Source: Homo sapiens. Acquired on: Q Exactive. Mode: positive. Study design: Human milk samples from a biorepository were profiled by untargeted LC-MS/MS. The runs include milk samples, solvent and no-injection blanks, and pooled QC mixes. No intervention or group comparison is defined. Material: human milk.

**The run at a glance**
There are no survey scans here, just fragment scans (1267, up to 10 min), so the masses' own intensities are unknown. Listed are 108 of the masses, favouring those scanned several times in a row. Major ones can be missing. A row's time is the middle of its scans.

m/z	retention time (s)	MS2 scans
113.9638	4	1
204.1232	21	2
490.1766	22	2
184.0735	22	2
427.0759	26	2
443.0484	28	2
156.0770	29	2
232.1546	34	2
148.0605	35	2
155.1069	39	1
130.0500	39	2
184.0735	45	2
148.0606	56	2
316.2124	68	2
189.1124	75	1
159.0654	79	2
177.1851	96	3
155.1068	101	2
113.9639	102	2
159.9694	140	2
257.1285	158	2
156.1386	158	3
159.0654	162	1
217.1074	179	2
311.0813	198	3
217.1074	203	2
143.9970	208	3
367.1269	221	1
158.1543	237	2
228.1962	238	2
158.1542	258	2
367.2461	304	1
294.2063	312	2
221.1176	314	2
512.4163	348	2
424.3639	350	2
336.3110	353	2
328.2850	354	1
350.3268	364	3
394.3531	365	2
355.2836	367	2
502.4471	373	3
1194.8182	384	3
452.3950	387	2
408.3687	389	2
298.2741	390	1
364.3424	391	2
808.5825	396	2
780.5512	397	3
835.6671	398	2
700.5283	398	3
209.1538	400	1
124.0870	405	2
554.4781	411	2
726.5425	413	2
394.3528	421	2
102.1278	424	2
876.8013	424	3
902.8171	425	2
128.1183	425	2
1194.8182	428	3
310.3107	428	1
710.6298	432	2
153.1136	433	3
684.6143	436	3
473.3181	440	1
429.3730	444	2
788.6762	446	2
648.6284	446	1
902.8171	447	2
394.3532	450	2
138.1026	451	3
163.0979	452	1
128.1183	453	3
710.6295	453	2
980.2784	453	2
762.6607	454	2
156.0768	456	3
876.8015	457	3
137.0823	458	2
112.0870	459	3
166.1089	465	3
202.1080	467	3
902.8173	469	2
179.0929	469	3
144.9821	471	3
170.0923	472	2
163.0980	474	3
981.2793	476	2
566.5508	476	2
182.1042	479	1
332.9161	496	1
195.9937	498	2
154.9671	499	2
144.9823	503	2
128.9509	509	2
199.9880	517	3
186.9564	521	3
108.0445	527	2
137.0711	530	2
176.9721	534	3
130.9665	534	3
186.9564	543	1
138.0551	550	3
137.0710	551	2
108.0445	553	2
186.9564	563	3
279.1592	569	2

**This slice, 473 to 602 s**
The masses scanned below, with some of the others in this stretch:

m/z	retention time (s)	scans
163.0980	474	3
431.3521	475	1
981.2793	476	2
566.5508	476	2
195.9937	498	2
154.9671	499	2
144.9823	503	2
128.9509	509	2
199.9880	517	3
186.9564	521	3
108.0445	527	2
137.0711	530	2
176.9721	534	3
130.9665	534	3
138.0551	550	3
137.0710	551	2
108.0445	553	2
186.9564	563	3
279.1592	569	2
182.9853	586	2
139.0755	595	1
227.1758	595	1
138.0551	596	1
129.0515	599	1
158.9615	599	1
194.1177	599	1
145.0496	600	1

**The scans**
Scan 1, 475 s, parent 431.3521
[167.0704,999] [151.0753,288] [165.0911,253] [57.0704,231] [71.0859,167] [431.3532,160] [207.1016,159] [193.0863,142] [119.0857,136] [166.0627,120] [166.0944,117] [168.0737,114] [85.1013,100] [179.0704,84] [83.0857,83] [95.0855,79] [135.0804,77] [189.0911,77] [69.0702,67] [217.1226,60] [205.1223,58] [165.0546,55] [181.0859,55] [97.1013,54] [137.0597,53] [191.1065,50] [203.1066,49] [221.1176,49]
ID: The ion is C28H47O3+. Confidence 0.93.
Fragment ions:
- 57.0704 = C4H9+
- 69.0702 = C5H9+
- 71.0859 = C5H11+
- 83.0857 = C6H11+
- 85.1013 = C6H13+
- 95.0855 = C7H11+
- 97.1013 = C7H13+
- 119.0857 = C9H11+
- 135.0804 = C9H11O+
- 137.0597 = C8H9O2+
- 151.0753 = C9H11O2+
- 165.0546 = C9H9O3+
- 165.0911 = C10H13O2+
- 166.0627 = C9H10O3+•
- 167.0704 = C9H11O3+
- 179.0704 = C10H11O3+
- 181.0859 = C10H13O3+
- 189.0911 = C12H13O2+
- 191.1065 = C12H15O2+
- 193.0863 = C11H13O3+
- 203.1066 = C13H15O2+
- 205.1223 = C13H17O2+
- 207.1016 = C12H15O3+
- 217.1226 = C14H17O2+
- 221.1176 = C13H17O3+
- 431.3532 = C28H47O3+ precursor
Possible structures for C28H46O3 [M+H]+ (probability):
- CC(=CCC1=C(O)C(C)=C(C)C(=O)C1=O)CCCC(C)CCCC(C)CCCC(C)C 0.12
- CC1=C(C)C2=C(CCC(C)(CCCC(C)CCCC(C)CCCC(C)C)O2)C(=O)C1=O 0.03
- Cc1c(O)cc2c(c1C)OC(C)(CCCC(C)CCCC(C)CCCC(C)C)CC2=O 0.03
- none of these 0.82

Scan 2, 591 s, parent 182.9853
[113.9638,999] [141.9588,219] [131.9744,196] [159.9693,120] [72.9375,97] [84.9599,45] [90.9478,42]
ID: Likely inorganic or metal-containing ion. Confidence 0.80.

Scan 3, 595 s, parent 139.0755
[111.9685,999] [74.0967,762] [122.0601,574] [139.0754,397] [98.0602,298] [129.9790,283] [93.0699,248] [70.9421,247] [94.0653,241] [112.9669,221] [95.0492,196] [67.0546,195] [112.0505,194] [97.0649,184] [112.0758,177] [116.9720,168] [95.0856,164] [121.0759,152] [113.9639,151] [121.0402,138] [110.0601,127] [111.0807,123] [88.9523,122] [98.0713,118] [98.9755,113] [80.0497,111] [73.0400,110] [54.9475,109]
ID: Ion C8H11O2+, likely [M+H]+ of C8H10O2; structure open. Much of the strong signal is not assigned to this ion.

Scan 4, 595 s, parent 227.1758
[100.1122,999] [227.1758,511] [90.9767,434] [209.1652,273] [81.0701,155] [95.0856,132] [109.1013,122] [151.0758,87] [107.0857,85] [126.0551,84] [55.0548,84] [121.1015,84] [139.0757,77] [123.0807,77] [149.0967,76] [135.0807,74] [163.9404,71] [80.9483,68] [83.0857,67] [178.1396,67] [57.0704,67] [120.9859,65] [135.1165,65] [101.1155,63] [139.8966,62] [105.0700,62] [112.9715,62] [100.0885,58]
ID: Ion formula probably C12H23N2O2+. Confidence 0.86.
Fragment ions:
- 55.0548 = C4H7+ loss of C8H16N2O2
- 57.0704 = C4H9+ loss of C8H14N2O2
- 81.0701 = C6H9+ loss of C6H14N2O2
- 83.0857 = C6H11+ loss of C6H12N2O2
- 95.0856 = C7H11+ loss of C5H12N2O2
- 100.1122 = C6H14N+ loss of C6H9NO2
- 105.0700 = C8H9+
- 107.0857 = C8H11+ loss of C4H12N2O2
- 109.1013 = C8H13+ loss of C4H10N2O2
- 121.1015 = C9H13+ loss of C3H10N2O2
- 123.0807 = C8H11O+ loss of C4H12N2O
- 126.0551 = C6H8NO2+ loss of C6H15N
- 135.0807 = C9H11O+
- 135.1165 = C10H15+ loss of C2H8N2O2
- 139.0757 = C8H11O2+ loss of C4H12N2
- 149.0967 = C10H13O+
- 209.1652 = C12H21N2O+ loss of H2O
- 227.1758 = C12H23N2O2+ precursor
Possible structures for C12H22N2O2 [M+H]+ (probability):
- 1,8-diazacyclotetradecane-2,7-dione, O=C1CCCCC(=O)NCCCCCCN1 0.14
- 3-(2-methylbutyl)-6-propan-2-ylpiperazine-2,5-dione, CCC(C)CC1NC(=O)C(C(C)C)NC1=O 0.04
- 3-pentyl-6-propan-2-ylpiperazine-2,5-dione, CCCCCC1NC(=O)C(C(C)C)NC1=O 0.04
- none of these 0.78

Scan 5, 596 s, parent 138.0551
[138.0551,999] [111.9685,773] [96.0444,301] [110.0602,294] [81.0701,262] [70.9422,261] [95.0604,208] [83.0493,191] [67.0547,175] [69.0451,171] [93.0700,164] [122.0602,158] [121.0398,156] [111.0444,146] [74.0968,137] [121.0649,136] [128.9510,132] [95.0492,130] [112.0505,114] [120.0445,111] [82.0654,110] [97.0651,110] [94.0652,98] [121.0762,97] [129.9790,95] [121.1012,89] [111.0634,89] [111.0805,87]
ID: Ion formula probably C7H8NO2+.

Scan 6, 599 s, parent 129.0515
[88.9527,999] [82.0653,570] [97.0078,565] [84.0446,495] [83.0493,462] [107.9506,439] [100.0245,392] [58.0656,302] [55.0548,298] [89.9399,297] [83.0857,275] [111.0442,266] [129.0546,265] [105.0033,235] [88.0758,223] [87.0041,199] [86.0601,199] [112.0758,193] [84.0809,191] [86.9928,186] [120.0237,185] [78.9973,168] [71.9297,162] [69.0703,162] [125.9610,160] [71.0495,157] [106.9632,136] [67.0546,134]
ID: Losses from the precursor: C3H6 to 87.0041. Fragments with one fitting formula: 84.0446 C4H6NO+. Possible markers: 84.0446 (glutamate or glutamine fragment). No confident formula. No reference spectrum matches.

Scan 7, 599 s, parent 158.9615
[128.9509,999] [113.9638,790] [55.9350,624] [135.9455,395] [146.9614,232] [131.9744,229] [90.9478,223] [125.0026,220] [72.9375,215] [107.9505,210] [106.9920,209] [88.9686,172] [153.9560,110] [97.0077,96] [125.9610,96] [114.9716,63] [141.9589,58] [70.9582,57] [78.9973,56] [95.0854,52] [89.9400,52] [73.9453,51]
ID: Likely salt cluster ion. Confidence 0.80.

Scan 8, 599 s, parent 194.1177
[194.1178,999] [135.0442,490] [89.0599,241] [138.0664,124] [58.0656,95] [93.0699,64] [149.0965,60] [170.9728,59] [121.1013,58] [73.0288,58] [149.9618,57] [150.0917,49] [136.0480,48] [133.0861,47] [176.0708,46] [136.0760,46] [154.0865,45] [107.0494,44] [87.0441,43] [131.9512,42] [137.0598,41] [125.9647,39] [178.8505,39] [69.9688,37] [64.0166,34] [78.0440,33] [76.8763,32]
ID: Ion C11H16NO2+, likely [M+H]+ of C11H15NO2; structure open. Confidence 0.79.
Fragment ions:
- 58.0656 = C3H8N+ loss of C8H8O2
- 73.0288 = C3H5O2+ loss of C8H11N
- 87.0441 = C4H7O2+ loss of C7H9N
- 93.0699 = C7H9+ loss of C4H7NO2
- 107.0494 = C7H7O+ loss of C4H9NO
- 121.1013 = C9H13+ loss of C2H3NO2
- 135.0442 = C8H7O2+ loss of C3H9N
- 136.0760 = C8H10NO+ loss of C3H6O
- 137.0598 = C8H9O2+ loss of C3H7N
- 149.0965 = C10H13O+ loss of CH3NO
- 150.0917 = C9H12NO+ loss of C2H4O
- 154.0865 = C8H12NO2+ loss of C3H4
- 194.1178 = C11H16NO2+ precursor

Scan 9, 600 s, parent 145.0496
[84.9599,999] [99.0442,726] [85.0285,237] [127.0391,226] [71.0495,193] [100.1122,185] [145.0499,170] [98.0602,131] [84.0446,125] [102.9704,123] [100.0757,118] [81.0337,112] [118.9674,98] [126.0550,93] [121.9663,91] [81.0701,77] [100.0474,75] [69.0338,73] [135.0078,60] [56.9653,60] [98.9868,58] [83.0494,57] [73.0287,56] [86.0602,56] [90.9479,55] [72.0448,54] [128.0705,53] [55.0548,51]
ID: The ion is C6H9O4+.

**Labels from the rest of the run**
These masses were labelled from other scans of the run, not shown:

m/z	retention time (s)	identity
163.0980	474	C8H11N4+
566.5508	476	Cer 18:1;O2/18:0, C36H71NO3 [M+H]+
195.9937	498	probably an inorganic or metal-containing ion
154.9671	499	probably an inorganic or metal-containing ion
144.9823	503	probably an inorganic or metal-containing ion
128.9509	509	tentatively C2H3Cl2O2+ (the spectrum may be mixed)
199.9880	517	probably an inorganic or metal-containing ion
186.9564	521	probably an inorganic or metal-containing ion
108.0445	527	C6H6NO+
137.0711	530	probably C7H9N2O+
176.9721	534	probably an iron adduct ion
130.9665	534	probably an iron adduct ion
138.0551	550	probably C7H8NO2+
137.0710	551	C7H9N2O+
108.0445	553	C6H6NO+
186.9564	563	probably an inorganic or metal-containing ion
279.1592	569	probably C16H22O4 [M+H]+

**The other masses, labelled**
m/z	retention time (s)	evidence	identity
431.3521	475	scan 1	C28H47O3+
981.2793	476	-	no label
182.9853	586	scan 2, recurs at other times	probably an inorganic or metal-containing ion (perhaps background, or a peak's tail)
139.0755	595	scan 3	probably C8H10O2 [M+H]+ (the spectrum may be mixed)
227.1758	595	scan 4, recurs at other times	tentatively C12H23N2O2+ (perhaps background, or a peak's tail)
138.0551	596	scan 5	tentatively C7H8NO2+
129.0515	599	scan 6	no label
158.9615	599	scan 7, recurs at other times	probably a salt cluster ion (perhaps background, or a peak's tail)
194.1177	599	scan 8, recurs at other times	probably C11H15NO2 [M+H]+ (perhaps background, or a peak's tail)
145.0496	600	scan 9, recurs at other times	probably C6H9O4+ (perhaps background, or a peak's tail)